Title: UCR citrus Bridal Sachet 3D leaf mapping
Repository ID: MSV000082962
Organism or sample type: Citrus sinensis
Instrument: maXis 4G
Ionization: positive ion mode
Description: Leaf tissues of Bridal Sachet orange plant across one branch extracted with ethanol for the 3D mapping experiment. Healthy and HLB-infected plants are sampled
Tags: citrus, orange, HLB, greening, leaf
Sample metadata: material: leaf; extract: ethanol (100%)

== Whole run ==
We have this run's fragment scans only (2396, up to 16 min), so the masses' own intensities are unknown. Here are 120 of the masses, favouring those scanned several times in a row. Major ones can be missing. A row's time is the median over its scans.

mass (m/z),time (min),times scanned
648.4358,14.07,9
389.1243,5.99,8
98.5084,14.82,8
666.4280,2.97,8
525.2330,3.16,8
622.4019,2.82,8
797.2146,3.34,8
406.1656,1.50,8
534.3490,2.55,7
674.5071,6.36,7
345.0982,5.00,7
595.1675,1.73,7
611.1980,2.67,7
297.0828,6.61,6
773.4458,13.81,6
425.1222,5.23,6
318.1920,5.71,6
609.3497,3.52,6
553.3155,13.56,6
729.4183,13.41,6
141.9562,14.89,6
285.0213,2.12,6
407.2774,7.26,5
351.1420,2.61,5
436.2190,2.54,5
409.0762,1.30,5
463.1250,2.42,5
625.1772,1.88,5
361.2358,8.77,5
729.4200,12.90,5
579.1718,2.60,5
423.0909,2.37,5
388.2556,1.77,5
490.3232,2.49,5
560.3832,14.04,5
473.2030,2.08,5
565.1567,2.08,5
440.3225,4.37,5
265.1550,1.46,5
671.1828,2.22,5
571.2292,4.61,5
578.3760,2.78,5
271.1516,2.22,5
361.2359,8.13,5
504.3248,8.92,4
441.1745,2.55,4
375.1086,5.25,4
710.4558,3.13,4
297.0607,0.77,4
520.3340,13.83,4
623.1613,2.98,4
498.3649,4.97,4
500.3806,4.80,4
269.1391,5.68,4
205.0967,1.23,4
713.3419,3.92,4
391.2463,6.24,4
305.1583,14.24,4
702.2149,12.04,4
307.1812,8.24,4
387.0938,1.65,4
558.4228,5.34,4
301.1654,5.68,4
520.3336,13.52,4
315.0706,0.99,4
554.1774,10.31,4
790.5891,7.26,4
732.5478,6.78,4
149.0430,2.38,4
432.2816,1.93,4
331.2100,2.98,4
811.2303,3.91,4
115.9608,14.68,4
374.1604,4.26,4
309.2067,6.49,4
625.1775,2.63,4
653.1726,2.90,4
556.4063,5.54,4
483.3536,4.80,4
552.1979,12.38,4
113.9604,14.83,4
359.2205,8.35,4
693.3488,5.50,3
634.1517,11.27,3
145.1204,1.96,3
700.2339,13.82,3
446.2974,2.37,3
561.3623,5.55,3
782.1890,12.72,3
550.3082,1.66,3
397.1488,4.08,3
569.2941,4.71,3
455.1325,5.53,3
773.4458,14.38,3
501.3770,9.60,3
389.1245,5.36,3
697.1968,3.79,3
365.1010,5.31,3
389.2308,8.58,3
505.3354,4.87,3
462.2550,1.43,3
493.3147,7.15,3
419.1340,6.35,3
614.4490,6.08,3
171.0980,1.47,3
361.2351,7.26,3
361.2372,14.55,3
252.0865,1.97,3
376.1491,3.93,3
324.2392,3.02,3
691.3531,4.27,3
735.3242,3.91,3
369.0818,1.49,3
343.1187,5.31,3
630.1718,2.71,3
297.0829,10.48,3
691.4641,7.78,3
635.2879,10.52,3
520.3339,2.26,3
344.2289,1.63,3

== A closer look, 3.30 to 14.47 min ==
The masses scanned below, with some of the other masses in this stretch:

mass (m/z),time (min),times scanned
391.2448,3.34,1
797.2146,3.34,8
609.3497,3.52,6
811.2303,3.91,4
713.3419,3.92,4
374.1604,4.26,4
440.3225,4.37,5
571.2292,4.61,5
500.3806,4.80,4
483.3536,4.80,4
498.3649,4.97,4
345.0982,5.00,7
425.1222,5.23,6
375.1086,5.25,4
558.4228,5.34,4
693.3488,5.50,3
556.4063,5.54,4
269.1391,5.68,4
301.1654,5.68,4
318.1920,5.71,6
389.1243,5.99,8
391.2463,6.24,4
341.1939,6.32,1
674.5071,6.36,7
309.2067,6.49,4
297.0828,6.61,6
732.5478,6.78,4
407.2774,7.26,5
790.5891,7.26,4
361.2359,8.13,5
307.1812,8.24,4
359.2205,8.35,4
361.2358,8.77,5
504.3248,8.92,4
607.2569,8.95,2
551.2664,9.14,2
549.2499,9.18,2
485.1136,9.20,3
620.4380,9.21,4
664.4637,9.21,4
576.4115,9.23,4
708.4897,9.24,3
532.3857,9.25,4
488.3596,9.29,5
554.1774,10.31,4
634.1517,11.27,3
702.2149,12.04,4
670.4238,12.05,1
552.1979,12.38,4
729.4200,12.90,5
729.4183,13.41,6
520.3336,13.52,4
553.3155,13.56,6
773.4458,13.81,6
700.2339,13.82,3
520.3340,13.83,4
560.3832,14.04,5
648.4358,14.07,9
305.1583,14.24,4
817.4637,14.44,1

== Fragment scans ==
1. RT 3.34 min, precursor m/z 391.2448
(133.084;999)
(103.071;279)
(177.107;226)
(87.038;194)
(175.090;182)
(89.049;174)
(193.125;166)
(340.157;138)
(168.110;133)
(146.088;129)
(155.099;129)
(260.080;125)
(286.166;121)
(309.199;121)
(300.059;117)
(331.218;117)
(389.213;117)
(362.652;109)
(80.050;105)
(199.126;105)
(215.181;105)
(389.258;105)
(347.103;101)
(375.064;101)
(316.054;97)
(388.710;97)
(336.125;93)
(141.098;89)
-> The ion is C23H35O5+. This scan alone may not settle the call. Much of the strong signal is not assigned to this ion.

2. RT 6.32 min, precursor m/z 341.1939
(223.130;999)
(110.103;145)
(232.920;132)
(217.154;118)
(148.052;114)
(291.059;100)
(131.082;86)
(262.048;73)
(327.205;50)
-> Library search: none. Formula candidates: C16H30NaO6+ 0.09.

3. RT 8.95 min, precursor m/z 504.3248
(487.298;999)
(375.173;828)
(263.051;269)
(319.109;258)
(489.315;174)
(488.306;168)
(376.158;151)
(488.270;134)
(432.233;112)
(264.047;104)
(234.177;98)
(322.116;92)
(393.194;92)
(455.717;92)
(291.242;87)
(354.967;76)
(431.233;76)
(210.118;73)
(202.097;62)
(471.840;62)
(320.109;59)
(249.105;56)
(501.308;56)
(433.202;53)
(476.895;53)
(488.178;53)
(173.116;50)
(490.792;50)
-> Peaks explained: 487.298 C29H44O4P+, 375.173 C21H28O4P+, 319.109 C17H20O4P+. Best ion formula, uncertain: C29H47NO4P+. (p = 0.57).
Structure candidates for C29H43O4P [M+NH4]+, most likely first:
- CC(C)(C)c1cc2c(c(C(C)(C)C)c1)OP(=O)(O)Oc1c(cc(C(C)(C)C)cc1C(C)(C)C)C2, p=0.47
- other, p=0.53

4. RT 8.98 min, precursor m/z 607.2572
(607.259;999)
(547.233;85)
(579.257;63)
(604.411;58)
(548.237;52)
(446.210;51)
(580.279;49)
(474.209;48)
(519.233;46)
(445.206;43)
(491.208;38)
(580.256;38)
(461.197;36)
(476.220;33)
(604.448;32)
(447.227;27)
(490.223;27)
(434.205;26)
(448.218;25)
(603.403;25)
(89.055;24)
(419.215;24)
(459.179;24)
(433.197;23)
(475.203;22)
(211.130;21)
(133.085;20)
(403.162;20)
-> Best ion formula, uncertain: C35H35N4O6+. This scan alone may not settle the call. (p = 0.79)

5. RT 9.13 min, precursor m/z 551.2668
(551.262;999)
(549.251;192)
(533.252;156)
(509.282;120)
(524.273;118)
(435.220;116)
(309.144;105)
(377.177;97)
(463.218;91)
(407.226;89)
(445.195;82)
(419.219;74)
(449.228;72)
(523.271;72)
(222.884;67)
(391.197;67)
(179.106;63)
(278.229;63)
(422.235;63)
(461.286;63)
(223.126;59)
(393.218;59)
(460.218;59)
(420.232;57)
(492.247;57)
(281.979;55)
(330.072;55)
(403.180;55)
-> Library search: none. No confident formula. Mass differences fit H2O to 533.252, CO to 523.271.

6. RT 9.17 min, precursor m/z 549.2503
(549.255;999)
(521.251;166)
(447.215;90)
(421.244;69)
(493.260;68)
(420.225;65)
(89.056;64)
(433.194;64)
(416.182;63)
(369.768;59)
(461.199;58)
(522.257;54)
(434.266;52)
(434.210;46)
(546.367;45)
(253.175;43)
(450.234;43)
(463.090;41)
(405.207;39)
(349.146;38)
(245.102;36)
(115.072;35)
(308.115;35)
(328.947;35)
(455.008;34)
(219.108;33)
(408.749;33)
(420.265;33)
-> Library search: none. No confident formula. Mass differences fit CO to 521.251.

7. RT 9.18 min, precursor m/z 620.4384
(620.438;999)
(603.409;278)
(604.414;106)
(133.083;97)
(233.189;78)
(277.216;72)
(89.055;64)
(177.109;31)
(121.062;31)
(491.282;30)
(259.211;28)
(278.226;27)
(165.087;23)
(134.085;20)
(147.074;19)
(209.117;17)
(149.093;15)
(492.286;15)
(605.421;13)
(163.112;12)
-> Assigned ions: 603.409 C32H59O10+, 491.282 C24H43O10+, 277.216 C18H29O2+, 233.189 C16H25O+, 209.117 C12H17O3+, 163.112 C11H15O+. [M+NH4]+ of C32H58O10; best candidate, uncertain: Igepal CA, CC(C)(C)CC(C)(C)c1ccc(OCCOCCOCCOCCOCCOCCOCCOCCOCCO)cc1. (p = 0.57). Likely class: Benzene and substituted derivatives.
Structure candidates for C32H58O10 [M+NH4]+, most likely first:
- Igepal CA, CC(C)(C)CC(C)(C)c1ccc(OCCOCCOCCOCCOCCOCCOCCOCCOCCO)cc1, p=0.57
- CCCCCCCCc1ccc(OCCOCCOCCOCCOCCOCCOCCOCCOCCO)cc1, p=0.13
- other, p=0.30

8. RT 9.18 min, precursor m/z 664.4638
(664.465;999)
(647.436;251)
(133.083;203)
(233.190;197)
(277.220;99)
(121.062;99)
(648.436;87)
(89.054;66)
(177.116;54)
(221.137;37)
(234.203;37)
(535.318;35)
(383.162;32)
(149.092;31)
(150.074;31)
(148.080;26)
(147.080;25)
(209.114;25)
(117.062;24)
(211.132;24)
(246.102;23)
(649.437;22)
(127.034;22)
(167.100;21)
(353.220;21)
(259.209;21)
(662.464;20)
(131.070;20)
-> The ion is C34H66NO11+. This scan alone may not settle the call.

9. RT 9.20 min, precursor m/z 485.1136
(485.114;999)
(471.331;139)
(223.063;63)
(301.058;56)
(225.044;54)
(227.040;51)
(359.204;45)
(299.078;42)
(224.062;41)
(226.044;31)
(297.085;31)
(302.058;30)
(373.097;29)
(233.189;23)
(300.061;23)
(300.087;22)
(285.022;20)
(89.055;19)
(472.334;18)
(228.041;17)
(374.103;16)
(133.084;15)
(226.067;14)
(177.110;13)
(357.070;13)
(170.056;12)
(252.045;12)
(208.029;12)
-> Likely siloxane background ion. (p = 0.70)

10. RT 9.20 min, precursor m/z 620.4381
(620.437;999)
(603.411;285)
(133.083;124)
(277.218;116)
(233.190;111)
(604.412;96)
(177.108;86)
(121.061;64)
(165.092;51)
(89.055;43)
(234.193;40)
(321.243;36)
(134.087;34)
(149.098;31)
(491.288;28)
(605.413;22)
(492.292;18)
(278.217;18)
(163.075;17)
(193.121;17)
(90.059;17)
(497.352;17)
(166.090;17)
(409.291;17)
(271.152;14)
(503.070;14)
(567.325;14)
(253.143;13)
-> The ion is C32H62NO10+. This scan alone may not settle the call.

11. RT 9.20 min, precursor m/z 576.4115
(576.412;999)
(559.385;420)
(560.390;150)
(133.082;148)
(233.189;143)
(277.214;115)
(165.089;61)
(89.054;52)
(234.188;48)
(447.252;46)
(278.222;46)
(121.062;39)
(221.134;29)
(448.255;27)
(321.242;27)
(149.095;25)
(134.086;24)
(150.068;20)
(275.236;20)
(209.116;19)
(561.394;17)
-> Assigned ions: 559.385 C30H55O9+, 448.255 C21H38NO9+, 277.214 C18H29O2+, 233.189 C16H25O+, 165.089 C10H13O2+, 149.095 C10H13O+. Likely Anapoe-X-114, CC(C)(C)CC(C)(C)c1ccc(OCCOCCOCCOCCOCCOCCOCCOCCO)cc1 (C30H54O9, [M+NH4]+). (p = 0.73).
Structure candidates for C30H54O9 [M+NH4]+, most likely first:
- Anapoe-X-114, CC(C)(C)CC(C)(C)c1ccc(OCCOCCOCCOCCOCCOCCOCCOCCO)cc1, p=0.73
- CCCCCCCCc1ccc(OCCOCCOCCOCCOCCOCCOCCOCCO)cc1, p=0.04
- other, p=0.23

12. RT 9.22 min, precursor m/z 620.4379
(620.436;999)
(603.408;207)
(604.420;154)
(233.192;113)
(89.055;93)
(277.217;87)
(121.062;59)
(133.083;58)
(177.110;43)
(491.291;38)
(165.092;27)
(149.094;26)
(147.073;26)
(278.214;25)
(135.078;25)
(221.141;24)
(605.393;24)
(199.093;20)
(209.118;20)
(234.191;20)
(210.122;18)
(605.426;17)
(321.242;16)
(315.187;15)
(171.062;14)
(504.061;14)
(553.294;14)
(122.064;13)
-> C32H62NO10+; most likely C32H58O10 as [M+NH4]+. No structure assigned. This scan alone may not settle the call. (p = 0.76).
Structure candidates for C32H58O10 [M+NH4]+, most likely first:
- CCCCCCCCc1ccc(OCCOCCOCCOCCOCCOCCOCCOCCOCCO)cc1, p=0.35
- CC(C)CCCCCc1ccc(OCCOCCOCCOCCOCCOCCOCCOCCOCCO)cc1, p=0.09
- other, p=0.56

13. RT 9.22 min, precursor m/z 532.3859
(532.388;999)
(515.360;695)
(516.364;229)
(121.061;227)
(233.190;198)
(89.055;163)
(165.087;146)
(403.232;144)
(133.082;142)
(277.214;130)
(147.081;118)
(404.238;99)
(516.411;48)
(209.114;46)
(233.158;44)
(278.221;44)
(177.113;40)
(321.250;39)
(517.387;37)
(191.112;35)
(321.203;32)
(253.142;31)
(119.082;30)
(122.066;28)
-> Fragments: 515.360 C28H51O8+, 403.232 C20H35O8+, 277.214 C18H29O2+, 233.190 C16H25O+. Likely CC(C)(C)CC(C)(C)c1ccc(OCCOCCOCCOCCOCCOCCOCCO)cc1 (C28H50O8, [M+NH4]+). (p = 0.74). Likely class: Benzene and substituted derivatives.
Structure candidates for C28H50O8 [M+NH4]+, most likely first:
- CC(C)(C)CC(C)(C)c1ccc(OCCOCCOCCOCCOCCOCCOCCO)cc1, p=0.74
- CCCCCC(C)(C)c1ccc(OCCOCCOCCOCCOCCOCCOCCO)cc1, p=0.04
- other, p=0.22

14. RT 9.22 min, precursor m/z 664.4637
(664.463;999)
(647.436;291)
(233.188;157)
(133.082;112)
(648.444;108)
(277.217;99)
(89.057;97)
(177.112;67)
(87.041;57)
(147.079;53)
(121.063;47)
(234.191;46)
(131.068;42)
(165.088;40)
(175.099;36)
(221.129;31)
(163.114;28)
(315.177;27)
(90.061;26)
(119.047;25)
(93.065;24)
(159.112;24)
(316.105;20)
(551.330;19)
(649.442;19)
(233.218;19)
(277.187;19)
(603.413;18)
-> Assigned ions: 647.436 C34H63O11+, 233.188 C16H25O+. [M+NH4]+ of C34H62O11; best candidate, uncertain: Oxtoxynol-10, CC(C)(C)CC(C)(C)c1ccc(OCCOCCOCCOCCOCCOCCOCCOCCOCCOCCO)cc1. (p = 0.57).
Structure candidates for C34H62O11 [M+NH4]+, most likely first:
- Oxtoxynol-10, CC(C)(C)CC(C)(C)c1ccc(OCCOCCOCCOCCOCCOCCOCCOCCOCCOCCO)cc1, p=0.57
- CCCCCCCCc1ccc(OCCOCCOCCOCCOCCOCCOCCOCCOCCOCCO)cc1, p=0.10
- CCCCCC(C)(C)c1ccc(OCCOCCOCCOCCOCCOCCOCCOCCOCCOCCO)cc1, p=0.04
- other, p=0.29

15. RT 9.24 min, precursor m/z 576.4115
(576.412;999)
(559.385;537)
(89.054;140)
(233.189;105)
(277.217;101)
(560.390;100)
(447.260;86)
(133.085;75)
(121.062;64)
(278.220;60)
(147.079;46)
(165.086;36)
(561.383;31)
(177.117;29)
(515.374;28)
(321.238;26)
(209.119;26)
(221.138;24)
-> Peaks explained: 559.385 C30H55O9+, 447.260 C22H39O9+, 277.217 C18H29O2+, 233.189 C16H25O+, 147.079 C10H11O+, 133.085 C6H13O3+. [M+NH4]+ of C30H54O9; best candidate, uncertain: Anapoe-X-114, CC(C)(C)CC(C)(C)c1ccc(OCCOCCOCCOCCOCCOCCOCCOCCO)cc1. (p = 0.57).
Structure candidates for C30H54O9 [M+NH4]+, most likely first:
- Anapoe-X-114, CC(C)(C)CC(C)(C)c1ccc(OCCOCCOCCOCCOCCOCCOCCOCCO)cc1, p=0.57
- CCCCCCCCc1ccc(OCCOCCOCCOCCOCCOCCOCCOCCO)cc1, p=0.04
- other, p=0.39

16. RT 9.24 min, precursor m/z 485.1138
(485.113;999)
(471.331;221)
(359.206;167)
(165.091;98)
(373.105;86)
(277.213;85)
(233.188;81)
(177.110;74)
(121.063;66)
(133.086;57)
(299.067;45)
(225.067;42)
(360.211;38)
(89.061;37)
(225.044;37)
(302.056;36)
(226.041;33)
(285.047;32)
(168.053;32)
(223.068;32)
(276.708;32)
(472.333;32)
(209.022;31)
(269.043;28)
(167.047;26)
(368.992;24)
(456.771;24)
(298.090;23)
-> Best ion formula, uncertain: C23H21F3N2NaO3S+. This ion alone may not settle the call.

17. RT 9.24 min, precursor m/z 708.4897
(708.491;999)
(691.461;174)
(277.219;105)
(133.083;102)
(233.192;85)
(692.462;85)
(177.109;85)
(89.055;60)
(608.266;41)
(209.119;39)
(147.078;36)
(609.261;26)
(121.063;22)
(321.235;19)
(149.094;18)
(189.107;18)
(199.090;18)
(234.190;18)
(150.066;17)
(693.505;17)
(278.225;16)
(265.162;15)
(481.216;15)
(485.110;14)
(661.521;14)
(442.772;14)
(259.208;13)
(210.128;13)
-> The ion is C36H70NO12+. This scan alone may not settle the call.

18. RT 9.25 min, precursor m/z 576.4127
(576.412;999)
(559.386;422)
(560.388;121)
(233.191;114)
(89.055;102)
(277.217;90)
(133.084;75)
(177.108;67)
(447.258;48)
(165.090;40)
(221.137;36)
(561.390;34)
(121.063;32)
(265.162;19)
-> Likely Anapoe-X-114, CC(C)(C)CC(C)(C)c1ccc(OCCOCCOCCOCCOCCOCCOCCOCCO)cc1 (C30H54O9, [M+NH4]+). (p = 0.74).
Structure candidates for C30H54O9 [M+NH4]+, most likely first:
- Anapoe-X-114, CC(C)(C)CC(C)(C)c1ccc(OCCOCCOCCOCCOCCOCCOCCOCCO)cc1, p=0.74
- CCCCCCCCc1ccc(OCCOCCOCCOCCOCCOCCOCCOCCO)cc1, p=0.04
- other, p=0.22

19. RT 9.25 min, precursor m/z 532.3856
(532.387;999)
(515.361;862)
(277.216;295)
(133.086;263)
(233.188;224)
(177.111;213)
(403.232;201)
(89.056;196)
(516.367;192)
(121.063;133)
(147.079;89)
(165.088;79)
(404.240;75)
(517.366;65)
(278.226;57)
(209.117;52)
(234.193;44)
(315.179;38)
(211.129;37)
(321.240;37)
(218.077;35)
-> The ion is C28H54NO8+. (p = 1.00)

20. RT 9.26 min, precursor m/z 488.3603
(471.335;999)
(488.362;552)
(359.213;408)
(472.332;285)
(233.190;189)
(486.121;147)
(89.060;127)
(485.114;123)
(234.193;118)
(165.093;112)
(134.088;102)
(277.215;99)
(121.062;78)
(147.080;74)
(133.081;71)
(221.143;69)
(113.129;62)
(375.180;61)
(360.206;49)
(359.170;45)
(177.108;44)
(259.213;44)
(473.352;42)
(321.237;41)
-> The ion is C26H50NO7+. This scan alone may not settle the call.

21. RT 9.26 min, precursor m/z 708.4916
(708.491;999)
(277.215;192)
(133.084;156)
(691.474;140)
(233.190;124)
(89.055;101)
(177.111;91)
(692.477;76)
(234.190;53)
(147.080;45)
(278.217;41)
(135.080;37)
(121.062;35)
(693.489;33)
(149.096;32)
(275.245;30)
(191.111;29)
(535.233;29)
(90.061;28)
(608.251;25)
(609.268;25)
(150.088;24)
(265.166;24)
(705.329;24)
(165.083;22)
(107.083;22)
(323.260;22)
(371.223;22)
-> C36H70NO12+; most likely C36H66O12 as [M+NH4]+. No structure assigned. This scan alone may not settle the call. (p = 0.89).
Structure candidates for C36H66O12 [M+NH4]+, most likely first:
- Octoxynol-11, CC(C)(C)CC(C)(C)c1ccc(OCCOCCOCCOCCOCCOCCOCCOCCOCCOCCOCCO)cc1, p=0.25
- CCCCCCCCc1ccc(OCCOCCOCCOCCOCCOCCOCCOCCOCCOCCOCCO)cc1, p=0.24
- other, p=0.51

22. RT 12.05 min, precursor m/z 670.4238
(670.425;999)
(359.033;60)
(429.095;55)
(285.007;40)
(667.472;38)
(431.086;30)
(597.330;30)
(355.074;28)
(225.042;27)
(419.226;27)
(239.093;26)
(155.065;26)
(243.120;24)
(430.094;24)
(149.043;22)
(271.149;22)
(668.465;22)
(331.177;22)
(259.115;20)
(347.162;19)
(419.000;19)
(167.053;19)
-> Best ion formula, uncertain: C28H64NO16+. This ion alone may not settle the call.

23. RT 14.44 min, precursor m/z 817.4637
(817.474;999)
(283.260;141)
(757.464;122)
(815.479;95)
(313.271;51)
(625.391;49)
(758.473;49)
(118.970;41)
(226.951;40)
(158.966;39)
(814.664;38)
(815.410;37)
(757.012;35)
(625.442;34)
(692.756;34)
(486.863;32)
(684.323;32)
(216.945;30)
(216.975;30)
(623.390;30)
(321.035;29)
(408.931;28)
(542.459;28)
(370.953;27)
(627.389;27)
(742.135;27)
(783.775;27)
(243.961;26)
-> Best ion formula, uncertain: C40H74KO14+. This ion alone may not settle the call.

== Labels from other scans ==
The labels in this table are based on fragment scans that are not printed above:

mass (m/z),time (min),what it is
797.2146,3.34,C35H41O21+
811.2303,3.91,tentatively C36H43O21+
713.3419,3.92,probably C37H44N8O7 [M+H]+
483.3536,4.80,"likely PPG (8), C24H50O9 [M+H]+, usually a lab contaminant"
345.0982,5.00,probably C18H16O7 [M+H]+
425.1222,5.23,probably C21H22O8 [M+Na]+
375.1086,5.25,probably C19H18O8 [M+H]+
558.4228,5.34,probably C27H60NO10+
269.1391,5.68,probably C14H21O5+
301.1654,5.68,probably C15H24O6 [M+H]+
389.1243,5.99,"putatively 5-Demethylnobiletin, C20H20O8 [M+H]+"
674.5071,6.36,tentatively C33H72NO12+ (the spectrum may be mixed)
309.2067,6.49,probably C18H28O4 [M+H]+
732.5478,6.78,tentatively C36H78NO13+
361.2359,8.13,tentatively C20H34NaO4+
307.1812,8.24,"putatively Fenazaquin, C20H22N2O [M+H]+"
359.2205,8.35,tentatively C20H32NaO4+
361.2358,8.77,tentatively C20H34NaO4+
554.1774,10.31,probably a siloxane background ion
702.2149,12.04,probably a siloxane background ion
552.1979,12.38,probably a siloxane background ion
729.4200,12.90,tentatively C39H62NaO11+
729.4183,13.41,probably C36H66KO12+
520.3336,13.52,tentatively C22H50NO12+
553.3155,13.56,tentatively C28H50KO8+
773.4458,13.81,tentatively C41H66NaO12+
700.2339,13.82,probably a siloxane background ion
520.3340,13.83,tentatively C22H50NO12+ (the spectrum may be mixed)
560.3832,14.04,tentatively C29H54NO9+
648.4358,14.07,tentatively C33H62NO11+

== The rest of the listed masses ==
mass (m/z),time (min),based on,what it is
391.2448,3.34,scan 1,probably C23H35O5+ (the spectrum may be mixed)
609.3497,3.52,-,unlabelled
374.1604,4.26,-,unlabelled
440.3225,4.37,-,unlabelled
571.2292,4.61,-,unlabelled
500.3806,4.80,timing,"probably [M+NH4]+ of the molecule that gives 483.3536 (likely PPG (8)), usually a lab contaminant"
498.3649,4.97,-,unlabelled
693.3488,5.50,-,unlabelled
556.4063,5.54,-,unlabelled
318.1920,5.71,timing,probably [M+NH4]+ of the molecule that gives 301.1654 (C15H24O6)
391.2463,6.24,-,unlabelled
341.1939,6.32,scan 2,unlabelled
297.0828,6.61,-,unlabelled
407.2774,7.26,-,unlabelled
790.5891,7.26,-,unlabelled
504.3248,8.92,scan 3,tentatively C29H47NO4P+
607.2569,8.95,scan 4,tentatively C35H35N4O6+
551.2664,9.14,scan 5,unlabelled
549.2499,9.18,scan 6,unlabelled
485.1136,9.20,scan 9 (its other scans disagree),probably a siloxane background ion
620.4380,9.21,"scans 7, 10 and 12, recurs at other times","tentatively Igepal CA, C32H58O10 [M+NH4]+, usually a lab contaminant (perhaps background, or a peak's tail)"
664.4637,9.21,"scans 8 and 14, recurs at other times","tentatively Oxtoxynol-10, C34H62O11 [M+NH4]+, usually a lab contaminant (perhaps background, or a peak's tail)"
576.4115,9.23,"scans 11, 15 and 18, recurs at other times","likely Anapoe-X-114, C30H54O9 [M+NH4]+, usually a lab contaminant (perhaps background, or a peak's tail)"
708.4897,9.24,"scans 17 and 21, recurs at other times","probably C36H66O12 [M+NH4]+ (perhaps background, or a peak's tail)"
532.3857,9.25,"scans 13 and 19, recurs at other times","likely CC(C)(C)CC(C)(C)c1ccc(OCCOCCOCCOCCOCCOCCOCCO)cc1, C28H50O8 [M+NH4]+, usually a lab contaminant (perhaps background, or a peak's tail)"
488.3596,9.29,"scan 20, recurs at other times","probably C26H50NO7+ (perhaps background, or a peak's tail)"
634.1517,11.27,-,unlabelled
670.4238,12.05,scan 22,tentatively C28H64NO16+
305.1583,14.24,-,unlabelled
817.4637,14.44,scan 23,tentatively C40H74KO14+

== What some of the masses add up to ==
- At 4.80 min, 2 masses probably come from one molecule, likely PPG (8) (C24H50O9), usually a lab contaminant: 483.3536 [M+H]+ and 500.3806 [M+NH4]+.
- At 5.68 min, 2 masses probably come from one molecule, C15H24O6: 301.1654 [M+H]+ and 318.1920 [M+NH4]+.